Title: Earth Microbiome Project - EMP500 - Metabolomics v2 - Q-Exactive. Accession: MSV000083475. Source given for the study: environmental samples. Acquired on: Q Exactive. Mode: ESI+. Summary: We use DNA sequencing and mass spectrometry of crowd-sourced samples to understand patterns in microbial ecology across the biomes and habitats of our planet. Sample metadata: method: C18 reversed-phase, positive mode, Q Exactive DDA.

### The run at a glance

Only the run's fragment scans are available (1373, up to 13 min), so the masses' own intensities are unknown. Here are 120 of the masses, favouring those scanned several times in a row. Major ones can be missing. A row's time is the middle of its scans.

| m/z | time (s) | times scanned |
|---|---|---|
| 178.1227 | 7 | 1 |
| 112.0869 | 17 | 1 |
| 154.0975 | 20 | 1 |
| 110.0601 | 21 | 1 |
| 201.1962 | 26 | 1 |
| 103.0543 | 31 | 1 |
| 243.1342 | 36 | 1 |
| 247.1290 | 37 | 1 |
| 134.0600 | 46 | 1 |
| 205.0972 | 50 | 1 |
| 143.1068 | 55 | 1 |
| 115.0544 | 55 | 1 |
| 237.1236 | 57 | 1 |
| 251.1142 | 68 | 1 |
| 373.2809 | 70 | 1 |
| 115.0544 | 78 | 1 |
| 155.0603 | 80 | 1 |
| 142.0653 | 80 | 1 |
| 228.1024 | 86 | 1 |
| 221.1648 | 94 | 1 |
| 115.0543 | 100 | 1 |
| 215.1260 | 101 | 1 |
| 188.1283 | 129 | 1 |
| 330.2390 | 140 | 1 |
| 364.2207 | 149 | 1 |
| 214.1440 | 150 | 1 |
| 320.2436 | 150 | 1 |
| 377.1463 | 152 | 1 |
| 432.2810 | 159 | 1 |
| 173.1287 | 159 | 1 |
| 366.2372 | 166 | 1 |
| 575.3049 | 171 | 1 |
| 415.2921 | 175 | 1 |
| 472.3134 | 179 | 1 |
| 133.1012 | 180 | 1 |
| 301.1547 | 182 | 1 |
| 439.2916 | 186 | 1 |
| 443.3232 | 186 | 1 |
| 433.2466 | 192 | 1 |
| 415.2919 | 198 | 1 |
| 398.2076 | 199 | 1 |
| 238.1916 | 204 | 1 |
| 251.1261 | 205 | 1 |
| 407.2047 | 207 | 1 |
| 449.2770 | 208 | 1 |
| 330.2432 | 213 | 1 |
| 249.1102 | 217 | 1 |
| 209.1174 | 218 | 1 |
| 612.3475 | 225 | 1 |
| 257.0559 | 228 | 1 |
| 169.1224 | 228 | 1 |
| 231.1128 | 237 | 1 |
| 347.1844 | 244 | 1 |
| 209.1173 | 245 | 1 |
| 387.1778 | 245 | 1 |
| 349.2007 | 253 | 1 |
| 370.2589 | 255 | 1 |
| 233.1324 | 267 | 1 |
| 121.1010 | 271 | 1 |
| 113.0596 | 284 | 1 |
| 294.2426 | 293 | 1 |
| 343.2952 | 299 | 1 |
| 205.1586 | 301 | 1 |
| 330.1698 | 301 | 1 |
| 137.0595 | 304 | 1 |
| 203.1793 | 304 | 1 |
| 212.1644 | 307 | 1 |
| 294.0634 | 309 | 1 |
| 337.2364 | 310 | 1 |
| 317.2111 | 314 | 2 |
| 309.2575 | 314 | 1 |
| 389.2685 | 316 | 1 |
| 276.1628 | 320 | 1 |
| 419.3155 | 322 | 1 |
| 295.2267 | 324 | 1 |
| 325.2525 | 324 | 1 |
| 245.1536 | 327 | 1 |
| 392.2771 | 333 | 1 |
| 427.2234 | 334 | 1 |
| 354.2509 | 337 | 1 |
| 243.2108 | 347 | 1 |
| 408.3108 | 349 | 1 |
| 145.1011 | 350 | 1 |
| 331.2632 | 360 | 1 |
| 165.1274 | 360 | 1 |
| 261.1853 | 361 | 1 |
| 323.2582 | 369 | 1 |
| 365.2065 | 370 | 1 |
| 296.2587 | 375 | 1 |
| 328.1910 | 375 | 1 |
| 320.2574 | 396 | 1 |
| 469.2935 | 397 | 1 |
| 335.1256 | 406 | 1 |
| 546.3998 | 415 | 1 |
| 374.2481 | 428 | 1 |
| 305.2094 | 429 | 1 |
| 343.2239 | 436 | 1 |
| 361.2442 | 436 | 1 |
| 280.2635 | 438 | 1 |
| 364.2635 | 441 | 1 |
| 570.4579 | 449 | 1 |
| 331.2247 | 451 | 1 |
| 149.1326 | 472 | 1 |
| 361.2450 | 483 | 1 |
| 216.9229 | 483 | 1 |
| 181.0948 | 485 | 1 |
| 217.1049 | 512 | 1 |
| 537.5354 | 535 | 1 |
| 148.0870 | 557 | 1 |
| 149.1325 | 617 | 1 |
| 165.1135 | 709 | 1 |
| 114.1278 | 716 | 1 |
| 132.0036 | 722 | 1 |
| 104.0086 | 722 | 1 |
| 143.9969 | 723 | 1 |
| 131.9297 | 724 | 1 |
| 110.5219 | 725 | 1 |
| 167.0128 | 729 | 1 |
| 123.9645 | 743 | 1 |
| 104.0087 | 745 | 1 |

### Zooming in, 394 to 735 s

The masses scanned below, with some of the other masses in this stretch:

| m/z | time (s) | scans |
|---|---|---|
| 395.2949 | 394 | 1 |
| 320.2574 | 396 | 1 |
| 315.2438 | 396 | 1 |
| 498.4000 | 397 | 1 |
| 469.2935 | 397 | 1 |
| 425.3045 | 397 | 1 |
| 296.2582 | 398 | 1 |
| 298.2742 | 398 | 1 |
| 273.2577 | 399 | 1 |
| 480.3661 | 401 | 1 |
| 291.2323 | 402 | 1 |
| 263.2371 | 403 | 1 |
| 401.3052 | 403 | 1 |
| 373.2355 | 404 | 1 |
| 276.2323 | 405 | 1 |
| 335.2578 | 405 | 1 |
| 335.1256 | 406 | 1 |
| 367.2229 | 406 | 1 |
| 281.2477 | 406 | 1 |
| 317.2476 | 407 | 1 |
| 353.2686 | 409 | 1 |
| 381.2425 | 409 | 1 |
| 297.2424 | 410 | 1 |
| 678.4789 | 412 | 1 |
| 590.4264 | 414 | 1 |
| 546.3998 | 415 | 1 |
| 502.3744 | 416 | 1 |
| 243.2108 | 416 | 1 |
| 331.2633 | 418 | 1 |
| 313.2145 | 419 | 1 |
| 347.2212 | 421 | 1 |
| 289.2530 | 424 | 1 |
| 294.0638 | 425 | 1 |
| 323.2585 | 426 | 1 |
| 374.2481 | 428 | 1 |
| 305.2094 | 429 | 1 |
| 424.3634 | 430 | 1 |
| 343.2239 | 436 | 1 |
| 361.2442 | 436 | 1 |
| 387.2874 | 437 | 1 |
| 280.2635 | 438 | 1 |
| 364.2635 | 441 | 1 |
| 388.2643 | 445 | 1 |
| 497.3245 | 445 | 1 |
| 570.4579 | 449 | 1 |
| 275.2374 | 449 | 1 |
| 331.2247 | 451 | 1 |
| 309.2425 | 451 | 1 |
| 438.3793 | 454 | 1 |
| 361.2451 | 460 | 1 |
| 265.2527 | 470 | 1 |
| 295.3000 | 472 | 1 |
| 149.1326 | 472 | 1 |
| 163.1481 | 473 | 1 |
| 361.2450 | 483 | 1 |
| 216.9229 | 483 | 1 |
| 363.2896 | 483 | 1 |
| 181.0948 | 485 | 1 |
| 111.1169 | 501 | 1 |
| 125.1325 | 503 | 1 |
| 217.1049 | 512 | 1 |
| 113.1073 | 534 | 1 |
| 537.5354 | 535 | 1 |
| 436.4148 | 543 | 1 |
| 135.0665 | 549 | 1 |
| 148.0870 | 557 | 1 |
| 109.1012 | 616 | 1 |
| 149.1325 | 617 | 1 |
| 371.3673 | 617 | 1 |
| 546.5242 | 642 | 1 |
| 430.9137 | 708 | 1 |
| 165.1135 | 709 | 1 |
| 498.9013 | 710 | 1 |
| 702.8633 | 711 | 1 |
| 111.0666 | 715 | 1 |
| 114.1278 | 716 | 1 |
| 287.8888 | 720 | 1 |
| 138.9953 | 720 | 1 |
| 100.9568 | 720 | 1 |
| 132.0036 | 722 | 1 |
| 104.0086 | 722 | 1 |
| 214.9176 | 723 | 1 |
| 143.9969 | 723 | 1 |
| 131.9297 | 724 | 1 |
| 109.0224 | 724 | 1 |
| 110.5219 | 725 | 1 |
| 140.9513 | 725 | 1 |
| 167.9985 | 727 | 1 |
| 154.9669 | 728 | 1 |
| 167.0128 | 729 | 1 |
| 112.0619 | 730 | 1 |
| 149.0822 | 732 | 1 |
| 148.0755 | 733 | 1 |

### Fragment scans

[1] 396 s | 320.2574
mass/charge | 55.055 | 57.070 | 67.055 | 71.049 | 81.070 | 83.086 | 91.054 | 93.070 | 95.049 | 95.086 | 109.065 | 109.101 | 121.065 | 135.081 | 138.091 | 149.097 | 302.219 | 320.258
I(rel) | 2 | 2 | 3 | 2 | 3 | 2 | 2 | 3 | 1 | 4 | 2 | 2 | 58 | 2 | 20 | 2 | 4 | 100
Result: Level 3: C20H33NO2 | [M+H]+ | c1cc(CCNC(=O)CCCCCCCCCCC)ccc1O or isomer Chain isomers are possible.
Assigned peaks: m/z 57.070 C4H9+ | m/z 67.055 C5H7+ | m/z 81.070 C6H9+ | m/z 83.086 C6H11+ | m/z 91.054 C7H7+ | m/z 93.070 C7H9+ | m/z 95.086 C7H11+ | m/z 109.101 C8H13+ | m/z 121.065 C8H9O+ (loss of C12H25NO) | m/z 138.091 C8H12NO+ (loss of C12H22O) | m/z 320.258 C20H34NO2+ (precursor)

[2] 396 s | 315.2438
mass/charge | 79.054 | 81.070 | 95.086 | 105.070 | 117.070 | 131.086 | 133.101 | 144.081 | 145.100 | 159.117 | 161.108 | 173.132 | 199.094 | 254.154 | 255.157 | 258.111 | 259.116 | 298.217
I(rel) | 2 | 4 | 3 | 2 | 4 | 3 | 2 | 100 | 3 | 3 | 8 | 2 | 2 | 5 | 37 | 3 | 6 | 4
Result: Likely tryptamine-C10:0, CCCCCCCCCC(=O)NCCc1c[nH]c2ccccc12 or a close isomer (C20H30N2O, [M+H]+). (p = 0.73).
Assigned peaks: m/z 81.070 C6H9+ | m/z 144.081 C10H10N+ (loss of C10H21NO) | m/z 161.108 C10H13N2+ (loss of C10H18O) | m/z 298.217 C20H28NO+ (loss of NH3)
Candidates for C20H30N2O [M+H]+, with the chance of each: tryptamine-C10:0, CCCCCCCCCC(=O)NCCc1c[nH]c2ccccc12 22% | something else 78%

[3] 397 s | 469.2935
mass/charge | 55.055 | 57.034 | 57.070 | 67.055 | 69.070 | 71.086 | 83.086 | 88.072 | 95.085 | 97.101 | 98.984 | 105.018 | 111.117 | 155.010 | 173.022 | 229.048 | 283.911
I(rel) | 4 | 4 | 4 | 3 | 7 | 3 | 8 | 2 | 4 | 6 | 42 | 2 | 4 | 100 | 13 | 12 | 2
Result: [M+H]+ of LPG O-16:1, C22H45O8P. (p = 0.93).
Assigned peaks: m/z 55.055 C4H7+ | m/z 57.034 C3H5O+ | m/z 69.070 C5H9+ | m/z 83.086 C6H11+ | m/z 95.085 C7H11+ | m/z 97.101 C7H13+ | m/z 98.984 H4O4P+ | m/z 155.010 C3H8O5P+ | m/z 173.022 C3H10O6P+ | m/z 229.048 C6H14O7P+

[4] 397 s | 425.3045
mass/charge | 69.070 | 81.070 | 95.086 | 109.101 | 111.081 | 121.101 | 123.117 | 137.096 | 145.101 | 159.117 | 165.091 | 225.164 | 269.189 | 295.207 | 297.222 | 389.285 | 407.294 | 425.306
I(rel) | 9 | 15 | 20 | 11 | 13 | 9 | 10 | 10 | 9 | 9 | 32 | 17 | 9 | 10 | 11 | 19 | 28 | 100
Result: Best ion formula, uncertain: C28H41O3+. (p = 0.80).
Assigned peaks: m/z 69.070 C5H9+ | m/z 81.070 C6H9+ | m/z 95.086 C7H11+ | m/z 109.101 C8H13+ | m/z 111.081 C7H11O+ | m/z 121.101 C9H13+ | m/z 123.117 C9H15+ | m/z 137.096 C9H13O+ | m/z 145.101 C11H13+ | m/z 159.117 C12H15+ | m/z 165.091 C10H13O2+ | m/z 225.164 C17H21+ | m/z 269.189 C19H25O+ (loss of C9H16O2) | m/z 297.222 C21H29O+ (loss of C7H12O2) | m/z 389.285 C28H37O+ (loss of 2 H2O) | m/z 407.294 C28H39O2+ (loss of H2O) | m/z 425.306 C28H41O3+ (precursor)

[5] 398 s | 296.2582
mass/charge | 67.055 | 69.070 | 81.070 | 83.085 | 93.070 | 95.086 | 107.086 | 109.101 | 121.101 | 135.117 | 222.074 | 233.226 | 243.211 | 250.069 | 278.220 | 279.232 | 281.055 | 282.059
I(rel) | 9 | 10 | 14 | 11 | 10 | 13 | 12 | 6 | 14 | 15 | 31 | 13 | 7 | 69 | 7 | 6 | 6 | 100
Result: Composition C18H34NO2+; not identified further. A better scan would help confirm this. Some main peaks are unassigned, so the spectrum may be mixed.

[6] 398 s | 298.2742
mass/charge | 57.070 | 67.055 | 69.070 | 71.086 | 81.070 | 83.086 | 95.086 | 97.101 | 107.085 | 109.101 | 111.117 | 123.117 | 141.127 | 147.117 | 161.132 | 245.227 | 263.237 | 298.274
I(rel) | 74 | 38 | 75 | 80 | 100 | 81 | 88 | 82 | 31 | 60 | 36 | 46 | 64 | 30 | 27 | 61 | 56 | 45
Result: Composition C18H36NO2+; not identified further. (p = 1.00).
Assigned peaks: m/z 57.070 C4H9+ | m/z 67.055 C5H7+ | m/z 69.070 C5H9+ | m/z 71.086 C5H11+ | m/z 81.070 C6H9+ | m/z 83.086 C6H11+ | m/z 95.086 C7H11+ | m/z 97.101 C7H13+ | m/z 107.085 C8H11+ | m/z 109.101 C8H13+ (loss of C10H23NO2) | m/z 111.117 C8H15+ (loss of C10H21NO2) | m/z 123.117 C9H15+ (loss of C9H21NO2) | m/z 141.127 C9H17O+ (loss of C9H19NO) | m/z 147.117 C11H15+ | m/z 161.132 C12H17+ | m/z 245.227 C18H29+ (loss of 2 H2O + NH3) | m/z 263.237 C18H31O+ (loss of H2O + NH3) | m/z 298.274 C18H36NO2+ (precursor)

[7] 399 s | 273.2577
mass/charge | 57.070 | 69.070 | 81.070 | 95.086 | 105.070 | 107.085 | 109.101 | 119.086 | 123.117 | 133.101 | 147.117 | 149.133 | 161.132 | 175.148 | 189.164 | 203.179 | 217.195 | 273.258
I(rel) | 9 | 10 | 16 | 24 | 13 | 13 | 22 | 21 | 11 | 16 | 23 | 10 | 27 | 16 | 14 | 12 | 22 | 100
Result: Composition C20H33+; not identified further. (p = 1.00).
Assigned peaks: m/z 57.070 C4H9+ | m/z 69.070 C5H9+ | m/z 81.070 C6H9+ (loss of C14H24) | m/z 95.086 C7H11+ (loss of C13H22) | m/z 105.070 C8H9+ (loss of C12H24) | m/z 107.085 C8H11+ (loss of C12H22) | m/z 109.101 C8H13+ (loss of C12H20) | m/z 119.086 C9H11+ (loss of C11H22) | m/z 123.117 C9H15+ (loss of C11H18) | m/z 133.101 C10H13+ (loss of C10H20) | m/z 147.117 C11H15+ (loss of C9H18) | m/z 149.133 C11H17+ (loss of C9H16) | m/z 161.132 C12H17+ (loss of C8H16) | m/z 175.148 C13H19+ (loss of C7H14) | m/z 189.164 C14H21+ (loss of C6H12) | m/z 203.179 C15H23+ (loss of C5H10) | m/z 217.195 C16H25+ (loss of C4H8) | m/z 273.258 C20H33+ (precursor)

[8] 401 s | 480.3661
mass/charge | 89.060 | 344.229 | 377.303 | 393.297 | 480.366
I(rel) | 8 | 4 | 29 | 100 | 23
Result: Composition C26H51NNaO5+; not identified further. This ion alone may not settle the call. (p = 0.90).
Assigned peaks: m/z 377.303 C22H42NaO3+ (loss of C4H9NO2) | m/z 393.297 C22H42NaO4+ (loss of C4H9NO) | m/z 480.366 C26H51NNaO5+ (precursor)

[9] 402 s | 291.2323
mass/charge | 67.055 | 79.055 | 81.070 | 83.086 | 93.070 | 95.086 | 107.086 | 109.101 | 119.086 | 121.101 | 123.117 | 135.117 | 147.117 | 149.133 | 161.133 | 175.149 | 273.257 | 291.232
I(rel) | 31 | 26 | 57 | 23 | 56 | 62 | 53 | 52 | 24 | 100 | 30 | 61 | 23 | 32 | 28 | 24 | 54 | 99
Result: Composition C19H31O2+; not identified further. (p = 1.00). Likely class: Fatty Acyls.
Assigned peaks: m/z 67.055 C5H7+ | m/z 79.055 C6H7+ | m/z 81.070 C6H9+ | m/z 83.086 C6H11+ | m/z 93.070 C7H9+ (loss of C12H22O2) | m/z 95.086 C7H11+ (loss of C12H20O2) | m/z 107.086 C8H11+ (loss of C11H20O2) | m/z 109.101 C8H13+ (loss of C11H18O2) | m/z 119.086 C9H11+ (loss of C10H20O2) | m/z 121.101 C9H13+ (loss of C10H18O2) | m/z 123.117 C9H15+ (loss of C10H16O2) | m/z 135.117 C10H15+ (loss of C9H16O2) | m/z 147.117 C11H15+ (loss of C8H16O2) | m/z 149.133 C11H17+ (loss of C8H14O2) | m/z 161.133 C12H17+ (loss of C7H14O2) | m/z 175.149 C13H19+ (loss of C6H12O2) | m/z 291.232 C19H31O2+ (precursor)

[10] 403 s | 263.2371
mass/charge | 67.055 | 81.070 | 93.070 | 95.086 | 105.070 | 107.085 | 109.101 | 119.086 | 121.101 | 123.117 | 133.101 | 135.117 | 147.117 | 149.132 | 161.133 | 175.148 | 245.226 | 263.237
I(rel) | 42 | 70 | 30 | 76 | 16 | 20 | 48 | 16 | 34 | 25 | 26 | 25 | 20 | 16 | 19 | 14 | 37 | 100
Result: Composition C18H31O+; not identified further. (p = 1.00). Likely class: Fatty Acyls.
Assigned peaks: m/z 67.055 C5H7+ (loss of C13H24O) | m/z 81.070 C6H9+ (loss of C12H22O) | m/z 93.070 C7H9+ (loss of C11H22O) | m/z 95.086 C7H11+ (loss of C11H20O) | m/z 105.070 C8H9+ (loss of C10H22O) | m/z 107.085 C8H11+ (loss of C10H20O) | m/z 109.101 C8H13+ (loss of C10H18O) | m/z 119.086 C9H11+ (loss of C9H20O) | m/z 121.101 C9H13+ (loss of C9H18O) | m/z 123.117 C9H15+ (loss of C9H16O) | m/z 133.101 C10H13+ (loss of C8H18O) | m/z 135.117 C10H15+ (loss of C8H16O) | m/z 147.117 C11H15+ (loss of C7H16O) | m/z 149.132 C11H17+ (loss of C7H14O) | m/z 161.133 C12H17+ (loss of C6H14O) | m/z 175.148 C13H19+ (loss of C5H12O) | m/z 245.226 C18H29+ (loss of H2O) | m/z 263.237 C18H31O+ (precursor)

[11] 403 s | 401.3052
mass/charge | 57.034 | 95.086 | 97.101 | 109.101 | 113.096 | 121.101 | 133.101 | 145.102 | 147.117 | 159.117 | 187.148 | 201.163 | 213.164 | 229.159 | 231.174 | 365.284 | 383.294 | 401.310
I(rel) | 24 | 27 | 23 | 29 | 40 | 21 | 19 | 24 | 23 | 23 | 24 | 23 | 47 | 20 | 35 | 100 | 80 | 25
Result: Composition C26H41O3+; not identified further. (p = 1.00).
Assigned peaks: m/z 57.034 C3H5O+ | m/z 95.086 C7H11+ | m/z 97.101 C7H13+ | m/z 109.101 C8H13+ | m/z 113.096 C7H13O+ | m/z 121.101 C9H13+ | m/z 133.101 C10H13+ | m/z 145.102 C11H13+ | m/z 147.117 C11H15+ | m/z 159.117 C12H15+ | m/z 187.148 C14H19+ | m/z 201.163 C15H21+ | m/z 213.164 C16H21+ (loss of C10H20O3) | m/z 229.159 C16H21O+ (loss of C10H20O2) | m/z 231.174 C16H23O+ (loss of C10H18O2) | m/z 365.284 C26H37O+ (loss of 2 H2O) | m/z 383.294 C26H39O2+ (loss of H2O) | m/z 401.310 C26H41O3+ (precursor)
Candidates, with the chance of each: Inecalcitol, CC(CC#CC(C)(C)O)C1CCC2C(=CC=C3CC(O)CC(O)C3)CCCC21C as [M+H]+ 18% | CCC1C(=O)C2C3CCC(C(C)CCC(=O)O)C3(C)CCC2C2(C)CCC(O)CC12 as [M+H-H2O]+ 17% | CC=C1C(=O)C2C(CCC3(C)C(C(C)CCC(=O)O)CCC23)C2(C)CCCCC12 as [M+H]+ 4% | CC(CCC(=O)O)C1CCC2C1(C)CCC13CC21C(O)C(C)C1CC(O)CCC13C as [M+H-H2O]+ 4% | something else 57%

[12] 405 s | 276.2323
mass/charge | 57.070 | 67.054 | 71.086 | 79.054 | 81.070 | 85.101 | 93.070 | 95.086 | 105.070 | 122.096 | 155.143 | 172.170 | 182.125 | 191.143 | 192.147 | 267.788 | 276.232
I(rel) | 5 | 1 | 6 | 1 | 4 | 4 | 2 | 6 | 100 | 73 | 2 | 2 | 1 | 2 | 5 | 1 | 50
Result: [M+H]+, C18H29NO, CCCCCCCCCC(=O)NCCc1ccccc1, phenylethylamide 275 [level 2].
Assigned peaks: m/z 57.070 C4H9+ (piece *CCCC) | m/z 67.054 C5H7+ | m/z 71.086 C5H11+ (piece *CCCCC) | m/z 81.070 C6H9+ (loss of C12H21NO) | m/z 85.101 C6H13+ (loss of C12H17NO) | m/z 95.086 C7H11+ (loss of C11H19NO) | m/z 105.070 C8H9+ (loss of C10H21NO) | m/z 122.096 C8H12N+ (piece *NCCc1ccccc1) | m/z 155.143 C10H19O+ (piece *C(=O)CCCCCCCCC) | m/z 172.170 C10H22NO+ (loss of C8H8) | m/z 276.232 C18H30NO+ (precursor)

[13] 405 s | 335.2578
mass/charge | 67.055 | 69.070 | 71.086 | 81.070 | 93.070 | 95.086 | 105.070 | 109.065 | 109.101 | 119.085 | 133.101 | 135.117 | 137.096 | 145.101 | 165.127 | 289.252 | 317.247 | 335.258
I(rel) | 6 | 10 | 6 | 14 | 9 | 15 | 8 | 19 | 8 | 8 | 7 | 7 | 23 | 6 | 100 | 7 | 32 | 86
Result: Composition C21H35O3+; not identified further. (p = 0.99).
Assigned peaks: m/z 67.055 C5H7+ | m/z 69.070 C5H9+ | m/z 71.086 C5H11+ | m/z 81.070 C6H9+ | m/z 93.070 C7H9+ | m/z 95.086 C7H11+ | m/z 105.070 C8H9+ | m/z 109.065 C7H9O+ | m/z 109.101 C8H13+ | m/z 119.085 C9H11+ | m/z 133.101 C10H13+ | m/z 135.117 C10H15+ | m/z 137.096 C9H13O+ (loss of C12H22O2) | m/z 145.101 C11H13+ (loss of C10H22O3) | m/z 165.127 C11H17O+ (loss of C10H18O2) | m/z 289.252 C20H33O+ (loss of CH2O2) | m/z 317.247 C21H33O2+ (loss of H2O) | m/z 335.258 C21H35O3+ (precursor)

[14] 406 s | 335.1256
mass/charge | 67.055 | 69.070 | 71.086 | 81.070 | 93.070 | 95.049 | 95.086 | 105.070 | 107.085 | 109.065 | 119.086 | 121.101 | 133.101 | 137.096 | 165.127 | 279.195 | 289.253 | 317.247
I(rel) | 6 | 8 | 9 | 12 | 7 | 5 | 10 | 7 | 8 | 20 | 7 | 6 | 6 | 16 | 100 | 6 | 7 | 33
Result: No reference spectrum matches. No formula scored well. Low-mass fragments fit 165.127 C11H17O+, 137.096 C9H13O+, 133.101 C10H13+, 121.101 C9H13+, 119.086 C9H11+, 109.065 C7H9O+, 107.085 C8H11+, 105.070 C8H9+, 95.086 C7H11+, 95.049 C6H7O+, 93.070 C7H9+, 81.070 C6H9+, 71.086 C5H11+, 69.070 C5H9+, 67.055 C5H7+.

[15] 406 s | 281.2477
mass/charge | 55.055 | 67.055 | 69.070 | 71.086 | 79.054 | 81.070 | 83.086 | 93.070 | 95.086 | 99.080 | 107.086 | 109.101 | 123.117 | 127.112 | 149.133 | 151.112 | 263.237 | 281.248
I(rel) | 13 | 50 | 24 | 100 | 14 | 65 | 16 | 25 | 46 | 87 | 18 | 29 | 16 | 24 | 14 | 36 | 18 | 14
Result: C18H32O2, [M+H]+: FA 18:2 or an isomer (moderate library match). Ambiguous: Chaulmoogric Acid fits too.
Assigned peaks: m/z 55.055 C4H7+ | m/z 67.055 C5H7+ | m/z 69.070 C5H9+ | m/z 71.086 C5H11+ | m/z 79.054 C6H7+ | m/z 81.070 C6H9+ | m/z 83.086 C6H11+ (loss of C12H22O2) | m/z 93.070 C7H9+ (loss of C11H24O2) | m/z 95.086 C7H11+ (loss of C11H22O2) | m/z 99.080 C6H11O+ (loss of C12H22O) | m/z 107.086 C8H11+ (loss of C10H22O2) | m/z 109.101 C8H13+ (loss of C10H20O2) | m/z 123.117 C9H15+ (loss of C9H18O2) | m/z 149.133 C11H17+ (loss of C7H16O2) | m/z 281.248 C18H33O2+ (precursor)

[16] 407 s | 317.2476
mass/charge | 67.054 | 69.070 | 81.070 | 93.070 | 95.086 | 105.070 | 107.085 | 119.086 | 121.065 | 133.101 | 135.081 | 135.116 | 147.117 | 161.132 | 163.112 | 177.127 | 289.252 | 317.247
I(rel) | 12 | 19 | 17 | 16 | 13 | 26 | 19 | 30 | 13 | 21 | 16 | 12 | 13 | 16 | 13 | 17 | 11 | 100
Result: Composition C21H33O2+; not identified further. (p = 0.99).
Assigned peaks: m/z 67.054 C5H7+ | m/z 69.070 C5H9+ | m/z 81.070 C6H9+ | m/z 93.070 C7H9+ | m/z 95.086 C7H11+ | m/z 105.070 C8H9+ | m/z 107.085 C8H11+ | m/z 119.086 C9H11+ (loss of C12H22O2) | m/z 121.065 C8H9O+ (loss of C13H24O) | m/z 133.101 C10H13+ (loss of C11H20O2) | m/z 135.081 C9H11O+ (loss of C12H22O) | m/z 135.116 C10H15+ (loss of C11H18O2) | m/z 147.117 C11H15+ (loss of C10H18O2) | m/z 161.132 C12H17+ (loss of C9H16O2) | m/z 163.112 C11H15O+ (loss of C10H18O) | m/z 177.127 C12H17O+ (loss of C9H16O) | m/z 289.252 C20H33O+ (loss of CO) | m/z 317.247 C21H33O2+ (precursor)

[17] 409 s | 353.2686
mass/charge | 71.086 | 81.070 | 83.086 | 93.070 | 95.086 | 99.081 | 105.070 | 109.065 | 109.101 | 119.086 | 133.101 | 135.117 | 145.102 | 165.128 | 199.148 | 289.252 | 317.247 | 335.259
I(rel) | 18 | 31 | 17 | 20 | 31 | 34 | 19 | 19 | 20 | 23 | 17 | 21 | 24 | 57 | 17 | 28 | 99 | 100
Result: Ion C21H37O4+, likely [M+H]+ of C21H36O4; structure open. (p = 0.88).
Assigned peaks: m/z 71.086 C5H11+ | m/z 81.070 C6H9+ | m/z 83.086 C6H11+ | m/z 93.070 C7H9+ | m/z 95.086 C7H11+ | m/z 99.081 C6H11O+ | m/z 105.070 C8H9+ | m/z 109.065 C7H9O+ | m/z 109.101 C8H13+ | m/z 119.086 C9H11+ | m/z 133.101 C10H13+ | m/z 135.117 C10H15+ | m/z 145.102 C11H13+ | m/z 165.128 C11H17O+ (loss of C10H20O3) | m/z 317.247 C21H33O2+ (loss of 2 H2O) | m/z 335.259 C21H35O3+ (loss of H2O)

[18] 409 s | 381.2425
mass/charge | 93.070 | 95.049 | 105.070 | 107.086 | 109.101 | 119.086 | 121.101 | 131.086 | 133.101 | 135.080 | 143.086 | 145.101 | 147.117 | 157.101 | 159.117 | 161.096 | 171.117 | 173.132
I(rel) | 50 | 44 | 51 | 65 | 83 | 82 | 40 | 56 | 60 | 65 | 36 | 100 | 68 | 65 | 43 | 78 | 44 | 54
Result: Composition C25H33O3+; not identified further. (p = 0.99).
Assigned peaks: m/z 93.070 C7H9+ | m/z 95.049 C6H7O+ | m/z 105.070 C8H9+ | m/z 107.086 C8H11+ | m/z 109.101 C8H13+ | m/z 119.086 C9H11+ | m/z 121.101 C9H13+ | m/z 131.086 C10H11+ | m/z 133.101 C10H13+ | m/z 135.080 C9H11O+ | m/z 143.086 C11H11+ | m/z 145.101 C11H13+ | m/z 147.117 C11H15+ | m/z 157.101 C12H13+ | m/z 159.117 C12H15+ | m/z 161.096 C11H13O+ | m/z 171.117 C13H15+ | m/z 173.132 C13H17+

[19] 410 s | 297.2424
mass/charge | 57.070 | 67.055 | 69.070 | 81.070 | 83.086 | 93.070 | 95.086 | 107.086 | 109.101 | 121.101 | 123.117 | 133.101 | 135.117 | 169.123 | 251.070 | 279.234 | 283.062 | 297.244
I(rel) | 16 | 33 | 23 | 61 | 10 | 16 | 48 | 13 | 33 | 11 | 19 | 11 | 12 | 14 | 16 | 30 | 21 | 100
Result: Composition C18H33O3+; not identified further. (p = 1.00).
Assigned peaks: m/z 57.070 C4H9+ | m/z 67.055 C5H7+ | m/z 69.070 C5H9+ | m/z 81.070 C6H9+ | m/z 83.086 C6H11+ | m/z 93.070 C7H9+ | m/z 95.086 C7H11+ | m/z 107.086 C8H11+ (loss of C10H22O3) | m/z 109.101 C8H13+ (loss of C10H20O3) | m/z 121.101 C9H13+ (loss of C9H20O3) | m/z 123.117 C9H15+ (loss of C9H18O3) | m/z 133.101 C10H13+ | m/z 135.117 C10H15+ (loss of C8H18O3) | m/z 169.123 C10H17O2+ (loss of C8H16O) | m/z 297.244 C18H33O3+ (precursor)

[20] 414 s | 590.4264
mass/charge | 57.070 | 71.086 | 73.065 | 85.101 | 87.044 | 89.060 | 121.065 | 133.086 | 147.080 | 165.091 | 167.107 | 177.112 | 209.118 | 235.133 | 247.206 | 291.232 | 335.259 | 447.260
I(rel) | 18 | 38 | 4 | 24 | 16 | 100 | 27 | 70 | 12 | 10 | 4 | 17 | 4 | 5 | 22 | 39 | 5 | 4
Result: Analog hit: Nonoxynol-9 | CCCCCCCCCc1ccc(OCCOCCOCCOCCOCCOCCOCCOCCOCCO)cc1 | [M+NH4]+ | delta -44.0262 | -C2H4O. So [M+NH4]+ of C31H56O9.
Assigned peaks: m/z 57.070 C4H9+ | m/z 71.086 C5H11+ | m/z 85.101 C6H13+ | m/z 87.044 C4H7O2+ | m/z 121.065 C8H9O+ | m/z 147.080 C10H11O+ | m/z 165.091 C10H13O2+ | m/z 167.107 C10H15O2+ | m/z 209.118 C12H17O3+ | m/z 247.206 C17H27O+ | m/z 291.232 C19H31O2+ | m/z 447.260 C22H39O9+ (loss of C9H21N)

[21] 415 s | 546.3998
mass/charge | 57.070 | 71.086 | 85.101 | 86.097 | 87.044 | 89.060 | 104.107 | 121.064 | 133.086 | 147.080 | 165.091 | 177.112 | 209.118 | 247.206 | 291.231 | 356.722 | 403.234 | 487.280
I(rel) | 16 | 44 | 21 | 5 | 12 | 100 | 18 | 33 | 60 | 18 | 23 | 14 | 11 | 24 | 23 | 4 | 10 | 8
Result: Ion C29H56NO8+, likely [M+NH4]+ of C29H52O8; structure open. (p = 0.98).
Assigned peaks: m/z 57.070 C4H9+ | m/z 71.086 C5H11+ | m/z 85.101 C6H13+ | m/z 87.044 C4H7O2+ | m/z 121.064 C8H9O+ | m/z 147.080 C10H11O+ | m/z 165.091 C10H13O2+ | m/z 209.118 C12H17O3+ | m/z 247.206 C17H27O+ | m/z 291.231 C19H31O2+ | m/z 403.234 C20H35O8+ (loss of C9H21N)
Candidates for C29H52O8 [M+NH4]+, with the chance of each: CCCCCCCCCc1ccc(OCCOCCOCCOCCOCCOCCOCCO)cc1 49% | CCCCCCC(C)(C)c1ccc(OCCOCCOCCOCCOCCOCCOCCO)cc1 6% | CCC(C)CCC(CC)c1ccc(OCCOCCOCCOCCOCCOCCOCCO)cc1 5% | CC(C)CCCCCCc1ccc(OCCOCCOCCOCCOCCOCCOCCO)cc1 3% | something else 37%

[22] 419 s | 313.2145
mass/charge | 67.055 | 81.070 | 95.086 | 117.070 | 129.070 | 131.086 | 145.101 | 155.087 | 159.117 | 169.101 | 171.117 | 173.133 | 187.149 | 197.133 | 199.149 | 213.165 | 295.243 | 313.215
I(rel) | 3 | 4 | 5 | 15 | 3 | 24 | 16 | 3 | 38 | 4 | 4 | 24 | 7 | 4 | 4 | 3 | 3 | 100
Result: Composition C19H30NaO2+; not identified further. This ion alone may not settle the call. (p = 0.96).
Assigned peaks: m/z 67.055 C5H7+ | m/z 81.070 C6H9+ | m/z 95.086 C7H11+ | m/z 117.070 C9H9+ (loss of C10H21NaO2) | m/z 129.070 C10H9+ | m/z 131.086 C10H11+ (loss of C9H19NaO2) | m/z 145.101 C11H13+ (loss of C8H17NaO2) | m/z 155.087 C12H11+ | m/z 159.117 C12H15+ (loss of C7H15NaO2) | m/z 169.101 C13H13+ | m/z 171.117 C13H15+ | m/z 173.133 C13H17+ (loss of C6H13NaO2) | m/z 187.149 C14H19+ (loss of C5H11NaO2) | m/z 313.215 C19H30NaO2+ (precursor)

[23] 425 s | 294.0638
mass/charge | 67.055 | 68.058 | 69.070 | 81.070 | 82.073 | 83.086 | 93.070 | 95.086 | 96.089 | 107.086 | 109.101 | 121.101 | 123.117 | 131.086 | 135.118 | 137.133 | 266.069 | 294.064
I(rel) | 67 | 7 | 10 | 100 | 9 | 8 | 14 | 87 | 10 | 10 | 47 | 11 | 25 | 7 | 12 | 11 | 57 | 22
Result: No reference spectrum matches. Tentative formulas, best first: C10H16NO7S+ 0.80; C13H13ClN3O3+ 0.17. The first would be C10H15NO7S as [M+H]+. If C10H16NO7S+: fragments: 266.069 C9H16NO6S+, 135.118 C10H15+, 131.086 C10H11+, 123.117 C9H15+, 121.101 C9H13+, 109.101 C8H13+, 107.086 C8H11+, 95.086 C7H11+, 93.070 C7H9+, 83.086 C6H11+, 81.070 C6H9+, 69.070 C5H9+, 67.055 C5H7+. Neutral losses: CO to 266.069.

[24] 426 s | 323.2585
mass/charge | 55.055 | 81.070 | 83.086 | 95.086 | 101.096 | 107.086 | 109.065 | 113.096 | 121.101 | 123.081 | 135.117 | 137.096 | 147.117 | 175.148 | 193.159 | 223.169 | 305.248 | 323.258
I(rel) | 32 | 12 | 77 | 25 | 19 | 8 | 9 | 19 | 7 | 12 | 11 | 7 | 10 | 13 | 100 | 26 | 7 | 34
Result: Composition C20H35O3+; not identified further. (p = 0.99).
Assigned peaks: m/z 55.055 C4H7+ | m/z 81.070 C6H9+ | m/z 83.086 C6H11+ | m/z 95.086 C7H11+ | m/z 101.096 C6H13O+ | m/z 107.086 C8H11+ | m/z 109.065 C7H9O+ | m/z 113.096 C7H13O+ | m/z 121.101 C9H13+ | m/z 123.081 C8H11O+ | m/z 135.117 C10H15+ (loss of C10H20O3) | m/z 137.096 C9H13O+ (loss of C11H22O2) | m/z 147.117 C11H15+ (loss of C9H20O3) | m/z 175.148 C13H19+ (loss of C7H16O3) | m/z 193.159 C13H21O+ (loss of C7H14O2) | m/z 223.169 C14H23O2+ (loss of C6H12O) | m/z 305.248 C20H33O2+ (loss of H2O) | m/z 323.258 C20H35O3+ (precursor)

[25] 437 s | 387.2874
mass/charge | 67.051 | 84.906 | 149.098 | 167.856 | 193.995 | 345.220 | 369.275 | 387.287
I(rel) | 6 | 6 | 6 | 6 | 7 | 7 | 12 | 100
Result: Composition C23H40NaO3+; not identified further. This ion alone may not settle the call.

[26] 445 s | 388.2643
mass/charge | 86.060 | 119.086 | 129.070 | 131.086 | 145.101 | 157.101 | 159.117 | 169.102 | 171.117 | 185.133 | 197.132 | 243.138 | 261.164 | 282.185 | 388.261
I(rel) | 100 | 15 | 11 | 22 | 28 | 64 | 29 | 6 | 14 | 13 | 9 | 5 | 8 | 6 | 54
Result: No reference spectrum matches. Tentative formulas, best first: C27H34NO+ 0.79. The first would be C27H33NO as [M+H]+. If C27H34NO+: peaks explained: 282.185 C19H24NO+, 261.164 C20H21+, 197.132 C15H17+, 185.133 C14H17+, 171.117 C13H15+, 169.102 C13H13+, 159.117 C12H15+, 157.101 C12H13+, 145.101 C11H13+, 131.086 C10H11+, 129.070 C10H9+, 119.086 C9H11+, 86.060 C4H8NO+.

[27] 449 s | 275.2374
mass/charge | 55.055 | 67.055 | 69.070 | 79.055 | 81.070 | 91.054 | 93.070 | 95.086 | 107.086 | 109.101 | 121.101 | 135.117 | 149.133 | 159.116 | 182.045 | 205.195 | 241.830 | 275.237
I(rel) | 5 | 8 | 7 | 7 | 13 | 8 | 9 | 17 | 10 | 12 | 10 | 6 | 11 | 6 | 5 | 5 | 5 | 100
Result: Composition C19H31O+; not identified further. (p = 1.00). Likely class: Prenol lipids.
Assigned peaks: m/z 55.055 C4H7+ | m/z 67.055 C5H7+ | m/z 69.070 C5H9+ | m/z 79.055 C6H7+ (loss of C13H24O) | m/z 81.070 C6H9+ (loss of C13H22O) | m/z 91.054 C7H7+ (loss of C12H24O) | m/z 93.070 C7H9+ (loss of C12H22O) | m/z 95.086 C7H11+ (loss of C12H20O) | m/z 107.086 C8H11+ (loss of C11H20O) | m/z 109.101 C8H13+ (loss of C11H18O) | m/z 121.101 C9H13+ (loss of C10H18O) | m/z 135.117 C10H15+ (loss of C9H16O) | m/z 149.133 C11H17+ (loss of C8H14O) | m/z 159.116 C12H15+ (loss of C7H16O) | m/z 205.195 C15H25+ (loss of C4H6O) | m/z 275.237 C19H31O+ (precursor)
Candidates, with the chance of each: Androstane-3,17-diol, CC12CCC3C(CCC4CC(O)CCC43C)C1CCC2O as [M+H-H2O]+ 13% | CC12CCC3C(CCC4CC=CCC43C)C1CCC2O as [M+H]+ 5% | CC(C)C(=O)OC1(C)CCC23CC1C(C)(C)C2CCC3C as [M+H-H2O]+ 3% | something else 79%

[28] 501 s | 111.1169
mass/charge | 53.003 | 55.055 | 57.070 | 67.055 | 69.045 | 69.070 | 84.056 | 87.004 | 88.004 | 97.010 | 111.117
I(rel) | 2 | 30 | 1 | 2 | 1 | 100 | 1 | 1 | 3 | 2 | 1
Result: Composition C8H15+; not identified further. (p = 1.00).
Assigned peaks: m/z 55.055 C4H7+ (loss of C4H8) | m/z 69.070 C5H9+ (loss of C3H6) | m/z 111.117 C8H15+ (precursor)

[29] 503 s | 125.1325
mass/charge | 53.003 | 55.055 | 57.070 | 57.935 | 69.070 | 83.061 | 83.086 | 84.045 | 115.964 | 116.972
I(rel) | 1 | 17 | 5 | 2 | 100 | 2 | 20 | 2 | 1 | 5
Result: Composition C9H17+; not identified further. (p = 1.00).
Assigned peaks: m/z 55.055 C4H7+ (loss of C5H10) | m/z 57.070 C4H9+ (loss of C5H8) | m/z 69.070 C5H9+ (loss of C4H8) | m/z 83.086 C6H11+ (loss of C3H6)

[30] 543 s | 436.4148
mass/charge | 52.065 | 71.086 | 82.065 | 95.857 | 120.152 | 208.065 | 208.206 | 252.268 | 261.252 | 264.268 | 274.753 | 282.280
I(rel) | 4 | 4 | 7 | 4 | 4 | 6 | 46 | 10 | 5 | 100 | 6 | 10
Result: Level 3: Cer 28:1;O2 | C28H55NO3 | [M+H-H2O]+. Only the total of carbons and double bonds is known.
Assigned peaks: m/z 71.086 C5H11+ | m/z 82.065 C5H8N+ | m/z 208.206 C14H26N+ | m/z 252.268 C17H34N+ (loss of C11H20O2) | m/z 264.268 C18H34N+ (loss of C10H20O2) | m/z 282.280 C18H36NO+ (loss of C10H18O)

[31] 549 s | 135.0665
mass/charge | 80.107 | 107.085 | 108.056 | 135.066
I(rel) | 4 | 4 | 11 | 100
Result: Ion C6H7N4+, likely [M+H]+ of C6H6N4; structure open. (p = 0.91).
Assigned peaks: m/z 108.056 C5H6N3+ (loss of HCN) | m/z 135.066 C6H7N4+ (precursor)
Candidates for C6H6N4 [M+H]+, with the chance of each: 2-(1H-imidazol-2-yl)-1H-imidazole, c1c[nH]c(-c2ncc[nH]2)n1 23% | 9-methylpurine, Cn1cnc2cncnc21 6% | 1,2,3,4-tetrahydropyrazine-5,6-dicarbonitrile, N#CC1=C(C#N)NCCN1 6% | something else 65%

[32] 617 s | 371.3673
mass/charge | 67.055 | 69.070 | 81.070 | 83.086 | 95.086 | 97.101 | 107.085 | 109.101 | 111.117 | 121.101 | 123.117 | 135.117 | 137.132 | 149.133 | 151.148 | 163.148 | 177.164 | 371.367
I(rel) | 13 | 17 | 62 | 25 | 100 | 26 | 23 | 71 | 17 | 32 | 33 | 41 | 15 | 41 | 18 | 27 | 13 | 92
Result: Composition C27H47+; not identified further. (p = 1.00).
Assigned peaks: m/z 67.055 C5H7+ | m/z 69.070 C5H9+ | m/z 81.070 C6H9+ | m/z 83.086 C6H11+ | m/z 95.086 C7H11+ | m/z 97.101 C7H13+ | m/z 107.085 C8H11+ | m/z 109.101 C8H13+ | m/z 111.117 C8H15+ | m/z 121.101 C9H13+ | m/z 123.117 C9H15+ | m/z 135.117 C10H15+ | m/z 137.132 C10H17+ | m/z 149.133 C11H17+ | m/z 151.148 C11H19+ | m/z 163.148 C12H19+ | m/z 177.164 C13H21+ (loss of C14H26) | m/z 371.367 C27H47+ (precursor)

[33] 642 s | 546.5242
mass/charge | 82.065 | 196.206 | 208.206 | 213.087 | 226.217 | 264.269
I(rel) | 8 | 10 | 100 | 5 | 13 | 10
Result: Composition C36H68NO2+; not identified further. (p = 0.99).
Assigned peaks: m/z 82.065 C5H8N+ | m/z 196.206 C13H26N+ | m/z 208.206 C14H26N+ | m/z 226.217 C14H28NO+ | m/z 264.269 C18H34N+

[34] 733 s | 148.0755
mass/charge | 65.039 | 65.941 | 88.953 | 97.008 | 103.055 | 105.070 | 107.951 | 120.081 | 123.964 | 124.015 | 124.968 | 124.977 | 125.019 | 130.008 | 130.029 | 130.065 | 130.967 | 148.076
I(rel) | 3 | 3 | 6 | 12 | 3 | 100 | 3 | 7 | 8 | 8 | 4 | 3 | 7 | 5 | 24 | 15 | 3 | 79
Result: Ion C9H10NO+, likely [M+H]+ of C9H9NO; structure open. (p = 0.90). Likely class: Benzene and substituted derivatives.
Assigned peaks: m/z 105.070 C8H9+ (loss of HNCO) | m/z 120.081 C8H10N+ (loss of CO) | m/z 130.065 C9H8N+ (loss of H2O) | m/z 148.076 C9H10NO+ (precursor)
Candidates for C9H9NO [M+H]+, with the chance of each: 2-phenylethyl isocyanate, O=C=NCCc1ccccc1 46% | 1-isocyanatoethylbenzene, CC(N=C=O)c1ccccc1 4% | something else 50%

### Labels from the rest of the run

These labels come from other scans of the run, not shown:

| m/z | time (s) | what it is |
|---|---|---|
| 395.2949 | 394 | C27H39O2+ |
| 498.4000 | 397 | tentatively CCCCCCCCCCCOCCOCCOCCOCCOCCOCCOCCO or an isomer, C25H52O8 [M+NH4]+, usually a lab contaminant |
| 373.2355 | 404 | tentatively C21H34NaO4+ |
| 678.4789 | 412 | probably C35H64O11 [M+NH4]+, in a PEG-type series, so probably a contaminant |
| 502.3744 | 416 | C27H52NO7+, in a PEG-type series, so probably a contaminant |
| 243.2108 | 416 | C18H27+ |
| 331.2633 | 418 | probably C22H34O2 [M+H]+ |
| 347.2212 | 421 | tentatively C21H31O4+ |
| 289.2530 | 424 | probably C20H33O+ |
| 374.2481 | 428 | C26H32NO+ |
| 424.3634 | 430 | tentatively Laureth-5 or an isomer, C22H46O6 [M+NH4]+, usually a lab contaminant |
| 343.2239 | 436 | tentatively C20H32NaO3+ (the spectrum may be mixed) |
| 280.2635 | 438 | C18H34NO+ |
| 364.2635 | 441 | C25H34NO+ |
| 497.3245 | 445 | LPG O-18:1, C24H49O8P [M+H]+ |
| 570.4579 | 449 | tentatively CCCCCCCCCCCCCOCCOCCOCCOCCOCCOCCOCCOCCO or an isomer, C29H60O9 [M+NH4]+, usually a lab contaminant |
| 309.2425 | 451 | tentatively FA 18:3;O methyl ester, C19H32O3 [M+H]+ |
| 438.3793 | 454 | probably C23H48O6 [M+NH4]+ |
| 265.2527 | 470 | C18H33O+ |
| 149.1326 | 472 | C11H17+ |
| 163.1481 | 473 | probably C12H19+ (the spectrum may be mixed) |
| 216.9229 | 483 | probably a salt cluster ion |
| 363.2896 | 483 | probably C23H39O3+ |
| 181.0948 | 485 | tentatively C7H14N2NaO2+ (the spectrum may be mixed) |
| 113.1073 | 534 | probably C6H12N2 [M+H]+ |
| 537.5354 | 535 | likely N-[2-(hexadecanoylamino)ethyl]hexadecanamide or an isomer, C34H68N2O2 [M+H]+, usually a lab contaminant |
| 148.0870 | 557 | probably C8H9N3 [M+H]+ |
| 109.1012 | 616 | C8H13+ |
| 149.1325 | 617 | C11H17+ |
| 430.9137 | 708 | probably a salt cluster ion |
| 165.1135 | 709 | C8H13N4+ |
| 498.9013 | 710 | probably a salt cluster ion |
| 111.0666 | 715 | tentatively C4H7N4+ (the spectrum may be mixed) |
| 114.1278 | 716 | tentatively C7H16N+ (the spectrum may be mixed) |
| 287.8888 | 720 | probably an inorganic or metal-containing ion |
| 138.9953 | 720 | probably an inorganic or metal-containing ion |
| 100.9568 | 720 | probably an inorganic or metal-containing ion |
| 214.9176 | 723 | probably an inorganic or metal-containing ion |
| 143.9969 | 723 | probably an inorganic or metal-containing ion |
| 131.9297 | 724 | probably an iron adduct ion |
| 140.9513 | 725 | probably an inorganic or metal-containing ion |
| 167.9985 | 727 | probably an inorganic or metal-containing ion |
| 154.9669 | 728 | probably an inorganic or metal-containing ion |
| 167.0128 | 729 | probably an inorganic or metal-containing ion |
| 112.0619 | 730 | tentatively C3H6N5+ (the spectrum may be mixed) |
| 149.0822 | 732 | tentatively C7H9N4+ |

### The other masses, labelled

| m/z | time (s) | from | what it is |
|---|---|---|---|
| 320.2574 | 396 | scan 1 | tentatively CCCCCCCCCCCC(=O)NCCc1ccc(O)cc1 or an isomer, C20H33NO2 [M+H]+ |
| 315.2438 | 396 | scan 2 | likely tryptamine-C10:0 or an isomer, C20H30N2O [M+H]+ |
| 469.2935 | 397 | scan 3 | LPG O-16:1, C22H45O8P [M+H]+ |
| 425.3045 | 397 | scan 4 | tentatively C28H41O3+ |
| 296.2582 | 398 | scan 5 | probably C18H34NO2+ (the spectrum may be mixed) |
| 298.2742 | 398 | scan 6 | C18H36NO2+ |
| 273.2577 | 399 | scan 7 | C20H33+ |
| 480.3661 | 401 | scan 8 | probably C26H51NNaO5+ |
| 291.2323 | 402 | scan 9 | C19H31O2+ |
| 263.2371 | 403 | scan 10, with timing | probably [M+H-H2O]+ of the molecule that gives 281.2477 (tentatively FA 18:2 or an isomer) |
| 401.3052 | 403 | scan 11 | C26H41O3+ |
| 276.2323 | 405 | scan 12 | putatively phenylethylamide 275, C18H29NO [M+H]+ |
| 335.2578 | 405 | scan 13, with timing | probably [M+H-H2O]+ of the molecule that gives 353.2686 (C21H36O4) |
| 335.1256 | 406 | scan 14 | unlabelled |
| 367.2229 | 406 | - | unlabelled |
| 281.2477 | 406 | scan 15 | tentatively FA 18:2 or an isomer, C18H32O2 [M+H]+ |
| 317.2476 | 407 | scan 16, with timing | probably [M+H-2H2O]+ of the molecule that gives 353.2686 (C21H36O4) |
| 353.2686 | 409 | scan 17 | probably C21H36O4 [M+H]+ |
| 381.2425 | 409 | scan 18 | C25H33O3+ |
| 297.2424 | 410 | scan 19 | C18H33O3+ |
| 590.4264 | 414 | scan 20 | probably C31H56O9 [M+NH4]+, in a PEG-type series, so probably a contaminant |
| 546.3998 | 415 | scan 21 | probably C29H52O8 [M+NH4]+, in a PEG-type series, so probably a contaminant |
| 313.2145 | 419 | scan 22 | probably C19H30NaO2+ |
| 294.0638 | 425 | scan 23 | unlabelled |
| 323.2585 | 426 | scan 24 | C20H35O3+ |
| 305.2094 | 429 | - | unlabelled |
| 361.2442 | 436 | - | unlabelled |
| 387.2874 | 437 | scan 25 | probably C23H40NaO3+ |
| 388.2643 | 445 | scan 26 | unlabelled |
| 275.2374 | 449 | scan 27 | C19H31O+ |
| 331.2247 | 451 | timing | probably [M+Na]+ of the molecule that gives 309.2425 (tentatively FA 18:3;O methyl ester) |
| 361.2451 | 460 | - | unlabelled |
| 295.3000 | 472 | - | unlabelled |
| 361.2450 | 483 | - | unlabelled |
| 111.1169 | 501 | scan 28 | C8H15+ |
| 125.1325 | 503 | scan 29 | C9H17+ |
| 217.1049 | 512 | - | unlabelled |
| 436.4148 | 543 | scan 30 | Cer 28:1;O2, C28H55NO3 [M+H-H2O]+ |
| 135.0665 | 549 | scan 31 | probably C6H6N4 [M+H]+ |
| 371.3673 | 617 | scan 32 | C27H47+ |
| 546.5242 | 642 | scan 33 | C36H68NO2+ |
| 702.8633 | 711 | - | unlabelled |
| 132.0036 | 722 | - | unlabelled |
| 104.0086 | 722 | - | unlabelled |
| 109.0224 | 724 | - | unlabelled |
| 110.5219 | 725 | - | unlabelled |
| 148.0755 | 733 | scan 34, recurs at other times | probably C9H9NO [M+H]+ (perhaps background, or a peak's tail) |

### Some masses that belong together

- At 406 s, 2 masses probably come from one molecule, tentatively FA 18:2 or an isomer (C18H32O2): 281.2477 [M+H]+ and 263.2371 [M+H-H2O]+.
- At 409 s, 3 masses probably come from one molecule, C21H36O4: 353.2686 [M+H]+, 335.2578 [M+H-H2O]+ and 317.2476 [M+H-2H2O]+.
- At 451 s, 2 masses probably come from one molecule, tentatively FA 18:3;O methyl ester (C19H32O3): 309.2425 [M+H]+ and 331.2247 [M+Na]+.